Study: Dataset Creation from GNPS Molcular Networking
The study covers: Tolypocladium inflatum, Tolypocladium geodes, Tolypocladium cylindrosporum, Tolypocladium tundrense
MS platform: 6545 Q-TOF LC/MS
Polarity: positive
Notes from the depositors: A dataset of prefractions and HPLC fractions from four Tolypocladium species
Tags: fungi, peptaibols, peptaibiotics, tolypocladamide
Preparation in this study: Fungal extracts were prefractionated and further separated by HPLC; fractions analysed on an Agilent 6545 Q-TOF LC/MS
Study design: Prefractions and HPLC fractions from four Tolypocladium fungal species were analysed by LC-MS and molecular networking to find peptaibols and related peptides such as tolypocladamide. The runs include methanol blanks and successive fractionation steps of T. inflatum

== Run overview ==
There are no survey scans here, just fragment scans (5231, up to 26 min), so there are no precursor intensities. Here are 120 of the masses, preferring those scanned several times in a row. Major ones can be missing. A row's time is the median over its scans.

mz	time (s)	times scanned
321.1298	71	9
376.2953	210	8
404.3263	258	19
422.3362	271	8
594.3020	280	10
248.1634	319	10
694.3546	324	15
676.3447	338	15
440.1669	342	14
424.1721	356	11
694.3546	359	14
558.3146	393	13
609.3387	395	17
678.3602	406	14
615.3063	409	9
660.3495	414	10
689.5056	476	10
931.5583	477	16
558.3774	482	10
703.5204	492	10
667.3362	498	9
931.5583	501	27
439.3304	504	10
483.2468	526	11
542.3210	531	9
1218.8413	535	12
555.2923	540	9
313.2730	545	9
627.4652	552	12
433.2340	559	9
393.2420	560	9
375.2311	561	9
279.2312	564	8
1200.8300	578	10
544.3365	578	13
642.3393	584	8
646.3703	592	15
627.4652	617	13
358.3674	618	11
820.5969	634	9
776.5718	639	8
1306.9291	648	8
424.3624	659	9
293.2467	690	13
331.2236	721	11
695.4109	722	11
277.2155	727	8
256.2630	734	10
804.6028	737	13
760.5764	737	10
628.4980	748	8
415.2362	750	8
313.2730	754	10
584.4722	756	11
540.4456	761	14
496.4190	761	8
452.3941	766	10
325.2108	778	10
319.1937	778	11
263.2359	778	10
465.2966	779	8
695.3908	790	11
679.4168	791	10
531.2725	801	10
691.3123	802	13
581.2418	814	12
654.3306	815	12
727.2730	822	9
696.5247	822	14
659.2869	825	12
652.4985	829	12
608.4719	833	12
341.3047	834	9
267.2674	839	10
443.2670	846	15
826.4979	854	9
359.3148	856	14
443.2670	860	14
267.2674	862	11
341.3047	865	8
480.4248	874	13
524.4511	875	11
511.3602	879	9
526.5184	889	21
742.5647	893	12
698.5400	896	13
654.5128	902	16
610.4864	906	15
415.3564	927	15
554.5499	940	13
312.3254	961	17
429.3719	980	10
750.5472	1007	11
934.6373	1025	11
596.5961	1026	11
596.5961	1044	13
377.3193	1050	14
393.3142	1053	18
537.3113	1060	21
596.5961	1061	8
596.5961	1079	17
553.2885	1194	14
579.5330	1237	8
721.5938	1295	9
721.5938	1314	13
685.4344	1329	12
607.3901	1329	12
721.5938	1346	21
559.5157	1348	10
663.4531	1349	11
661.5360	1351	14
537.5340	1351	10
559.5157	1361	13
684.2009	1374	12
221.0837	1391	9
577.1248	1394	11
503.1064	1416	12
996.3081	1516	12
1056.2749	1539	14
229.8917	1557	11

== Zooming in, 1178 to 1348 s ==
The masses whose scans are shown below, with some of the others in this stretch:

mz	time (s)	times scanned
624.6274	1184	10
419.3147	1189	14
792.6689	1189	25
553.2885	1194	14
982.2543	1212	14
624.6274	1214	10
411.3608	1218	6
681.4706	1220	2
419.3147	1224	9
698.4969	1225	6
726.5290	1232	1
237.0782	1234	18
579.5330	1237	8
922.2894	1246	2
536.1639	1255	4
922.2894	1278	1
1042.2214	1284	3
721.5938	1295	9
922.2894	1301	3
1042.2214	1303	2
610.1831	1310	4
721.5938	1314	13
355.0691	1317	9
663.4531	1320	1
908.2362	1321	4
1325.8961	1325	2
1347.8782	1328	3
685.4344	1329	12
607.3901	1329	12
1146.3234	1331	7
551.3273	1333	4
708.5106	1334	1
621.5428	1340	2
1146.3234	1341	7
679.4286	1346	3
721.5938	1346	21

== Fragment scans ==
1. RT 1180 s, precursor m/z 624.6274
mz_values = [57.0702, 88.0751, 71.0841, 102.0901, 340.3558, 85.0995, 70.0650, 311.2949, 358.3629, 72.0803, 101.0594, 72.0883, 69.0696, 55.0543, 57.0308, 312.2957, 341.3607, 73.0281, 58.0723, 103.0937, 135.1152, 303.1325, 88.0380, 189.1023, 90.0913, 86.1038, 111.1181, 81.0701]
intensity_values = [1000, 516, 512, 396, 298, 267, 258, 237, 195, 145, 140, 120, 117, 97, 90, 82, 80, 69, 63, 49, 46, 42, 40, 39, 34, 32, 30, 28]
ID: Ion formula C40H82NO3+; adduct and structure open. (p = 0.99). Likely class: Fatty Acyls.
Peak formulas, by exact mass:
  m/z 55.0543 C4H7+
  m/z 57.0702 C4H9+
  m/z 69.0696 C5H9+
  m/z 70.0650 C4H8N+
  m/z 72.0803 C4H10N+
  m/z 73.0281 C3H5O2+
  m/z 88.0751 C4H10NO+
  m/z 101.0594 C5H9O2+
  m/z 311.2949 C20H39O2+
  m/z 340.3558 C22H46NO+
Ranked candidates for C40H81NO3 [M+H]+:
  2-[2-hydroxyethyl(octadecyl)amino]ethyl octadecanoate, CCCCCCCCCCCCCCCCCCN(CCO)CCOC(=O)CCCCCCCCCCCCCCCCC 0.48
  not listed 0.52

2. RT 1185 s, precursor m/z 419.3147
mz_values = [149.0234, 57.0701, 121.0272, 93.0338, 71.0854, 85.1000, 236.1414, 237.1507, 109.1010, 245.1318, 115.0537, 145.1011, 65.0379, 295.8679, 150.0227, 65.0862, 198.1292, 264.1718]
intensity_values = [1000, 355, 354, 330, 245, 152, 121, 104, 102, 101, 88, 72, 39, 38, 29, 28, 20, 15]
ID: Formula C26H42O4, ion [M+H]+. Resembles Diisononyl phthalate (CC(C)CCCCCCOC(=O)c1ccccc1C(=O)OCCCCCCC(C)C) but not peak for peak; possibly an isomer. Class: Benzene and substituted derivatives.
Peak formulas, by exact mass:
  m/z 57.0701 C4H9+
  m/z 65.0379 C5H5+
  m/z 71.0854 C5H11+
  m/z 93.0338 C6H5O+
  m/z 121.0272 C7H5O2+
  m/z 149.0234 C8H5O3+

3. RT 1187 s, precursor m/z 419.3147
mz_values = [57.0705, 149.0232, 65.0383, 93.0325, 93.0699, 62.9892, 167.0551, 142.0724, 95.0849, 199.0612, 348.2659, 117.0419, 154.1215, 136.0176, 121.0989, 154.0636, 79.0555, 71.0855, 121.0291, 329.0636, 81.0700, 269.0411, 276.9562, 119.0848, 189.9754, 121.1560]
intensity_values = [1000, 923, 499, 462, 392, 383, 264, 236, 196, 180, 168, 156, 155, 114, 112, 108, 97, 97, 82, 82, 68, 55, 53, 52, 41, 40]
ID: Ion C26H43O4+, likely [M+H]+ of C26H42O4; structure open. (p = 0.91). Likely class: Benzene and substituted derivatives.
Peak formulas, by exact mass:
  m/z 57.0705 C4H9+
  m/z 65.0383 C5H5+
  m/z 71.0855 C5H11+
  m/z 81.0700 C6H9+
  m/z 93.0325 C6H5O+
  m/z 93.0699 C7H9+
  m/z 95.0849 C7H11+
  m/z 119.0848 C9H11+
  m/z 121.0291 C7H5O2+
  m/z 149.0232 C8H5O3+
  m/z 348.2659 C22H36O3+•
Ranked candidates for C26H42O4 [M+H]+:
  Diisononyl phthalate, CC(C)CCCCCCOC(=O)c1ccccc1C(=O)OCCCCCCC(C)C 0.07
  Octyl decyl phthalate, CCCCCCCCCCOC(=O)c1ccccc1C(=O)OCCCCCCCC 0.06
  Dinonyl phthalate, CCCCCCCCCOC(=O)c1ccccc1C(=O)OCCCCCCCCC 0.04
  CC(C)CCCCCCCOC(=O)c1ccccc1C(=O)OCCCCCC(C)C 0.03
  not listed 0.80

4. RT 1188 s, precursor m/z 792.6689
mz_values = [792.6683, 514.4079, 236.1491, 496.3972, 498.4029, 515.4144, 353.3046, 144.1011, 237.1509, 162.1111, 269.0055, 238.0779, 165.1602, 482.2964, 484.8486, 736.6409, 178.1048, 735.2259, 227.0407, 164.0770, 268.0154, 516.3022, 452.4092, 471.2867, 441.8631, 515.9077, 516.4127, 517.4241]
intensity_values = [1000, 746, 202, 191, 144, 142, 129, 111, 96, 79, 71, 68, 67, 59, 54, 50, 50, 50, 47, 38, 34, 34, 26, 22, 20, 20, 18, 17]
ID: DGTS or DGTA betaine lipid; DGTS 38:2; C48H89NO7; [M+H]+.
Peak formulas, by exact mass:
  m/z 144.1011 C7H14NO2+
  m/z 236.1491 C10H22NO5+
  m/z 353.3046 C22H41O3+
  m/z 496.3972 C29H54NO5+
  m/z 514.4079 C29H56NO6+
  m/z 736.6409 C45H86NO6+ (loss of C3H4O)
  m/z 792.6683 precursor

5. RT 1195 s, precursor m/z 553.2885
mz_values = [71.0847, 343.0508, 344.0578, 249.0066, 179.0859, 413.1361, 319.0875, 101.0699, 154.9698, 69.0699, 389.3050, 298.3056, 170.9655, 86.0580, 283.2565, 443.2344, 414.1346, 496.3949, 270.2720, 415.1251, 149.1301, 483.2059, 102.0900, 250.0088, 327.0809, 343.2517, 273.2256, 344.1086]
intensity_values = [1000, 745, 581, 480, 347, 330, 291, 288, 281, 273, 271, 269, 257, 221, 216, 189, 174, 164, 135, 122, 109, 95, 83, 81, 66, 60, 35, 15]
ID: Small ions: 101.0699 C4H9N2O+, 71.0847 C5H11+, 69.0699 C5H9+.

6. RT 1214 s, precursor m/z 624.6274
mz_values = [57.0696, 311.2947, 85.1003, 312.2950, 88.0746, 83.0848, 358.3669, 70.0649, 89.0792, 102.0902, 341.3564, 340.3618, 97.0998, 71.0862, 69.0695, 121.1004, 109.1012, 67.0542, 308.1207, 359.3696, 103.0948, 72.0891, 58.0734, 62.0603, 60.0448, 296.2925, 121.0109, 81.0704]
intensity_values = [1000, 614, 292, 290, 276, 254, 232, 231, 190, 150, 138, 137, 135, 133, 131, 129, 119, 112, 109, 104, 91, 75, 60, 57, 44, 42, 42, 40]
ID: Ion formula C40H82NO3+; adduct and structure open. (p = 0.99). Likely class: Fatty Acyls.
Peak formulas, by exact mass:
  m/z 57.0696 C4H9+
  m/z 60.0448 C2H6NO+
  m/z 62.0603 C2H8NO+
  m/z 67.0542 C5H7+
  m/z 69.0695 C5H9+
  m/z 70.0649 C4H8N+
  m/z 71.0862 C5H11+
  m/z 81.0704 C6H9+
  m/z 83.0848 C6H11+
  m/z 85.1003 C6H13+
  m/z 88.0746 C4H10NO+
  m/z 102.0902 C5H12NO+
  m/z 109.1012 C8H13+
  m/z 121.1004 C9H13+
  m/z 296.2925 C19H38NO+
  m/z 311.2947 C20H39O2+
  m/z 358.3669 C22H48NO2+
Ranked candidates for C40H81NO3 [M+H]+:
  2-[2-hydroxyethyl(octadecyl)amino]ethyl octadecanoate, CCCCCCCCCCCCCCCCCCN(CCO)CCOC(=O)CCCCCCCCCCCCCCCCC 0.48
  not listed 0.52

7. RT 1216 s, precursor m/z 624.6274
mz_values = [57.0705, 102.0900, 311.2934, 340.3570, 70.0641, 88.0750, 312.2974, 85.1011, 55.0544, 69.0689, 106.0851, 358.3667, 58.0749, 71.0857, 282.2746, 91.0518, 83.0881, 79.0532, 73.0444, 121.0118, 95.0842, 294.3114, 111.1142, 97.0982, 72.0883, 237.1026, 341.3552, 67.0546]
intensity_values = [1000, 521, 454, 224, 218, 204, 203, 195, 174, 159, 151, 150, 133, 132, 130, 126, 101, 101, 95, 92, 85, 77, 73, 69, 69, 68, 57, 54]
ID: Ion formula C40H82NO3+; adduct and structure open. (p = 0.99). Likely class: Fatty Acyls.
Peak formulas, by exact mass:
  m/z 55.0544 C4H7+
  m/z 57.0705 C4H9+
  m/z 67.0546 C5H7+
  m/z 69.0689 C5H9+
  m/z 70.0641 C4H8N+
  m/z 71.0857 C5H11+
  m/z 79.0532 C6H7+
  m/z 85.1011 C6H13+
  m/z 88.0750 C4H10NO+
  m/z 106.0851 C4H12NO2+
  m/z 311.2934 C20H39O2+
  m/z 340.3570 C22H46NO+
  m/z 358.3667 C22H48NO2+
Ranked candidates for C40H81NO3 [M+H]+:
  2-[2-hydroxyethyl(octadecyl)amino]ethyl octadecanoate, CCCCCCCCCCCCCCCCCCN(CCO)CCOC(=O)CCCCCCCCCCCCCCCCC 0.48
  not listed 0.52

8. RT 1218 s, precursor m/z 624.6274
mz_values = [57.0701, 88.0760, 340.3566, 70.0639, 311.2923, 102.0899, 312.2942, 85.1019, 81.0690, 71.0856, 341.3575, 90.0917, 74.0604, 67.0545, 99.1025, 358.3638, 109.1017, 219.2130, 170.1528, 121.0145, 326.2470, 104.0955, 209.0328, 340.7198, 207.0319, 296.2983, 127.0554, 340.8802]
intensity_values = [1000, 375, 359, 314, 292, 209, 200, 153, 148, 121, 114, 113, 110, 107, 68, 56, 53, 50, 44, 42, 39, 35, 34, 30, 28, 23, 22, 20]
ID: Ion formula C40H82NO3+; adduct and structure open. (p = 0.99). Likely class: Fatty Acyls.
Peak formulas, by exact mass:
  m/z 57.0701 C4H9+
  m/z 67.0545 C5H7+
  m/z 71.0856 C5H11+
  m/z 74.0604 C3H8NO+
  m/z 81.0690 C6H9+
  m/z 85.1019 C6H13+
  m/z 88.0760 C4H10NO+
  m/z 90.0917 C4H12NO+
  m/z 109.1017 C8H13+
  m/z 170.1528 C10H20NO+
  m/z 311.2923 C20H39O2+
  m/z 340.3566 C22H46NO+
Ranked candidates for C40H81NO3 [M+H]+:
  2-[2-hydroxyethyl(octadecyl)amino]ethyl octadecanoate, CCCCCCCCCCCCCCCCCCN(CCO)CCOC(=O)CCCCCCCCCCCCCCCCC 0.48
  not listed 0.52

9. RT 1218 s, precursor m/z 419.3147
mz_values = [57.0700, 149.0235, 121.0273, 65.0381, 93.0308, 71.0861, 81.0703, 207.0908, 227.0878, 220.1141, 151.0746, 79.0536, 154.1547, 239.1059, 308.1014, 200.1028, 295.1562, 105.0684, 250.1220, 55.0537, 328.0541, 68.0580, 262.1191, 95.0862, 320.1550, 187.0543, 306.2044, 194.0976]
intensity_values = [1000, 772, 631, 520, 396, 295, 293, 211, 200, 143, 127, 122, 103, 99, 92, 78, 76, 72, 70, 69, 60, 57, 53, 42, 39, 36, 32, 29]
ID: C26H42O4, [M+H]+: Diisononyl phthalate or an isomer (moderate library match). CC(C)CCCCCCOC(=O)c1ccccc1C(=O)OCCCCCCC(C)C. Class: Benzenoids > Benzene and substituted derivatives.
Peak formulas, by exact mass:
  m/z 57.0700 C4H9+
  m/z 65.0381 C5H5+
  m/z 71.0861 C5H11+
  m/z 121.0273 C7H5O2+
  m/z 149.0235 C8H5O3+

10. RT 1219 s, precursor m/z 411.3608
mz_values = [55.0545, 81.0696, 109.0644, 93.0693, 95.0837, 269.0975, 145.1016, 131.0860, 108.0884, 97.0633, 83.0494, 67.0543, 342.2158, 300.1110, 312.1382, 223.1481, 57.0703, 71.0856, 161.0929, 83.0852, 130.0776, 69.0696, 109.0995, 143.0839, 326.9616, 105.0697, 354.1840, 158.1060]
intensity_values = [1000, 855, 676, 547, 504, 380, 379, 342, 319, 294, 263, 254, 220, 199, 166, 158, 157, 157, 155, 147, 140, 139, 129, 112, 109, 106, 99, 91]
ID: Ion formula C29H47O+; adduct and structure open. (p = 0.99). Likely class: Steroids and steroid derivatives.
Peak formulas, by exact mass:
  m/z 55.0545 C4H7+
  m/z 57.0703 C4H9+
  m/z 67.0543 C5H7+
  m/z 69.0696 C5H9+
  m/z 71.0856 C5H11+
  m/z 81.0696 C6H9+
  m/z 83.0494 C5H7O+
  m/z 83.0852 C6H11+
  m/z 93.0693 C7H9+
  m/z 105.0697 C8H9+
  m/z 109.0644 C7H9O+
  m/z 130.0776 C10H10+•
  m/z 131.0860 C10H11+
  m/z 145.1016 C11H13+
  m/z 223.1481 C17H19+
Ranked candidates for C29H46O [M+H]+:
  4,4-Dimethylcholesta-8,14,24-trienol, CC(C)=CCCC(C)C1CC=C2C3=C(CCC21C)C1(C)CCC(O)C(C)(C)C1CC3 0.10
  not listed 0.90

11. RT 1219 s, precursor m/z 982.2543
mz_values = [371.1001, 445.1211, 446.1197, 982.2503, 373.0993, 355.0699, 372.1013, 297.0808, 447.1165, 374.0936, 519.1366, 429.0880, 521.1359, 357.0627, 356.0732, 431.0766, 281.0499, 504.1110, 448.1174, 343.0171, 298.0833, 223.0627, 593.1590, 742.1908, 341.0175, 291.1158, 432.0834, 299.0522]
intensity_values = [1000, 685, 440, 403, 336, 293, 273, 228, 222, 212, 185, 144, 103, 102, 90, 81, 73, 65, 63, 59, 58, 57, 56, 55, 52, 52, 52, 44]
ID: Reads as siloxane background ion. A better scan would help confirm this. (p = 0.93)

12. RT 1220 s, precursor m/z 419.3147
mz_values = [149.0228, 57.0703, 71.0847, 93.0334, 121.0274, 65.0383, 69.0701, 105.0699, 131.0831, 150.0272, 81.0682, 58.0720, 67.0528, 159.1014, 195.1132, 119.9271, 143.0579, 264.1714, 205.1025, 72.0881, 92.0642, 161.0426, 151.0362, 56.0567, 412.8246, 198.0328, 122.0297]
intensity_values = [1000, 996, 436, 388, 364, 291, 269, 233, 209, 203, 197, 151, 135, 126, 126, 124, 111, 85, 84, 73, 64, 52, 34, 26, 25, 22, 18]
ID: [M+H]+ of C26H42O4. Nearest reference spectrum Diisononyl phthalate, C(CCCCC(C)C)COC(=O)c1ccccc1C(=O)OCCCCCCC(C)C; the fit is partial, so an isomer is as likely.
Peak formulas, by exact mass:
  m/z 57.0703 C4H9+
  m/z 65.0383 C5H5+
  m/z 71.0847 C5H11+
  m/z 93.0334 C6H5O+
  m/z 121.0274 C7H5O2+
  m/z 149.0228 C8H5O3+

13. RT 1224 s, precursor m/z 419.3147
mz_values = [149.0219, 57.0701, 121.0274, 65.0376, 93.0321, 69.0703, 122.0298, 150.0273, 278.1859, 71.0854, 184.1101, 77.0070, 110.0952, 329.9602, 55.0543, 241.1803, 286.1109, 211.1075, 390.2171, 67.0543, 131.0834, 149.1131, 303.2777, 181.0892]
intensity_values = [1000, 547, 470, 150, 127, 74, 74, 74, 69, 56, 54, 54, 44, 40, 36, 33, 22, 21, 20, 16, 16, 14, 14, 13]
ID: Neutral formula C26H42O4 ([M+H]+); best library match Diisononyl phthalate, SMILES CC(C)CCCCCCOC(=O)c1ccccc1C(=O)OCCCCCCC(C)C. No standard was run, so an isomer is possible.
Peak formulas, by exact mass:
  m/z 57.0701 C4H9+
  m/z 65.0376 C5H5+
  m/z 71.0854 C5H11+
  m/z 121.0274 C7H5O2+

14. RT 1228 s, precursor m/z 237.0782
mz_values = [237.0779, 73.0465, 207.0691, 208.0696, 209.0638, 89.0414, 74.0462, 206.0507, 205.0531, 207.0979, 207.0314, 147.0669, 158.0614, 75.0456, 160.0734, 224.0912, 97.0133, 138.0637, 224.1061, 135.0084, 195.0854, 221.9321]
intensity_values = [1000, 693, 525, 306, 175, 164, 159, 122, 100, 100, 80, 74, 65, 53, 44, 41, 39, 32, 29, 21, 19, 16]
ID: Probably not a sample metabolite as such: magnesium adduct ion, MgC9H15N3OS+. (p = 0.54)

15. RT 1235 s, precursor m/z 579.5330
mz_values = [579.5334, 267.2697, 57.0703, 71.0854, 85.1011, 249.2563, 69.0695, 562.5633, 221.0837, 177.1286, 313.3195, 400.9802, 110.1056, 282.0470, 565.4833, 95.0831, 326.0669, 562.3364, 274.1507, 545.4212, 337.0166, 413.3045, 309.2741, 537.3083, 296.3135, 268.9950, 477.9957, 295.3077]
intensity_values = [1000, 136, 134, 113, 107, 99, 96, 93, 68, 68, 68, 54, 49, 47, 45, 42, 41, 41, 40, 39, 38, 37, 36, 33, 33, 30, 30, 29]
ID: Ion formula C37H71O4+; adduct and structure open. A better scan would help confirm this.

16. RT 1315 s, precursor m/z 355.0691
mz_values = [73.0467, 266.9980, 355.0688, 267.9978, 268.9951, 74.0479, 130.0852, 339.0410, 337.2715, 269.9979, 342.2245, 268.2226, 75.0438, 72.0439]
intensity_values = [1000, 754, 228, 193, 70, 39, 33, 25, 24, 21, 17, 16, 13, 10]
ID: Reads as siloxane background ion. (p = 0.95)

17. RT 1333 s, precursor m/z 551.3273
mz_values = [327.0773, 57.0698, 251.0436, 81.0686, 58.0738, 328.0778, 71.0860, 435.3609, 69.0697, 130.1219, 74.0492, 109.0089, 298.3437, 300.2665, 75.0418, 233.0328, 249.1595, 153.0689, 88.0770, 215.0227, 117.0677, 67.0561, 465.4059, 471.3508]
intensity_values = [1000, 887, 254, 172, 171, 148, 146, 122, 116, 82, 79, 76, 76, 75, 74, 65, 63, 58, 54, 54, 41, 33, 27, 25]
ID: Ion C34H48O4P+, likely [M+H]+ of C34H47O4P; structure open. (p = 0.95). Likely class: Organic phosphoric acids and derivatives.
Peak formulas, by exact mass:
  m/z 57.0698 C4H9+
  m/z 69.0697 C5H9+
  m/z 71.0860 C5H11+
  m/z 153.0689 C12H9+
  m/z 249.1595 C12H26O3P+
  m/z 327.0773 C18H16O4P+
  m/z 435.3609 C31H47O+
Ranked candidates for C34H47O4P [M+H]+:
  bis(2,4-ditert-butylphenyl) phenyl phosphate, CC(C)(C)c1ccc(OP(=O)(Oc2ccccc2)Oc2ccc(C(C)(C)C)cc2C(C)(C)C)c(C(C)(C)C)c1 0.11
  not listed 0.89

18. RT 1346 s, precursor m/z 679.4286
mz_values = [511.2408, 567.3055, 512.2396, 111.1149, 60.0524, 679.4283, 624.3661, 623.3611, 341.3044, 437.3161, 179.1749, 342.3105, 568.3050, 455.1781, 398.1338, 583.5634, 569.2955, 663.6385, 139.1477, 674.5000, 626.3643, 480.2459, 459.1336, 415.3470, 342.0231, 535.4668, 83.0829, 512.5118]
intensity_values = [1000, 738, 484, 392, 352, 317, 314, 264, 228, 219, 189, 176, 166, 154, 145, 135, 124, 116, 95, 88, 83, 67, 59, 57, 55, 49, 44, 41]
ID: Tentative formulas, best first: C40H59N2O7+ 0.08. Small ions: 139.1477 C10H19+.

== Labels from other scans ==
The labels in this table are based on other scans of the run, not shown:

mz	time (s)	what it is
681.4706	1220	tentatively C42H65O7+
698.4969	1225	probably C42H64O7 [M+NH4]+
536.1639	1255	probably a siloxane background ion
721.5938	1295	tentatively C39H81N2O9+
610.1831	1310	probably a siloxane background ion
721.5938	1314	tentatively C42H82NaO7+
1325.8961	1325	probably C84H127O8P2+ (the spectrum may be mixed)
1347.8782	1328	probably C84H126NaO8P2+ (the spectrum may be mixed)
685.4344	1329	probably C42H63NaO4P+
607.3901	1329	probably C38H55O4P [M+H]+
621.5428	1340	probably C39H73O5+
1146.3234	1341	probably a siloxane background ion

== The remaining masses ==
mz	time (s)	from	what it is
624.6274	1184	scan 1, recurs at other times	C40H82NO3+ (perhaps background, or a peak's tail)
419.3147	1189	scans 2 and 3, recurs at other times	tentatively Diisononyl phthalate or an isomer, C26H42O4 [M+H]+, usually a lab contaminant (perhaps background, or a peak's tail)
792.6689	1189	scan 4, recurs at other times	DGTS 38:2, C48H89NO7 [M+H]+ (perhaps background, or a peak's tail)
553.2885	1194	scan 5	unlabelled
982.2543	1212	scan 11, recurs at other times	probably a siloxane background ion (perhaps background, or a peak's tail)
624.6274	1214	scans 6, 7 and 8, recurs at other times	C40H82NO3+ (perhaps background, or a peak's tail)
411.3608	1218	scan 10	C29H47O+
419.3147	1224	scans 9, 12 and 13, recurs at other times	putatively Diisononyl phthalate or an isomer, C26H42O4 [M+H]+, usually a lab contaminant (perhaps background, or a peak's tail)
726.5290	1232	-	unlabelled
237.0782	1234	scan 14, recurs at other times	probably a magnesium adduct ion (perhaps background, or a peak's tail)
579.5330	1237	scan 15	probably C37H71O4+
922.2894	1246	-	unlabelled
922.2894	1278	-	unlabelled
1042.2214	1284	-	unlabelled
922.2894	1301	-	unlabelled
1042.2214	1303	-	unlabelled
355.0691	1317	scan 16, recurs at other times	probably a siloxane background ion (perhaps background, or a peak's tail)
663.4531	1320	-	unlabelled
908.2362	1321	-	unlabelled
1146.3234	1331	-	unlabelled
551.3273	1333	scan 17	probably C34H47O4P [M+H]+
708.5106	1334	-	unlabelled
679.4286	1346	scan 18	unlabelled
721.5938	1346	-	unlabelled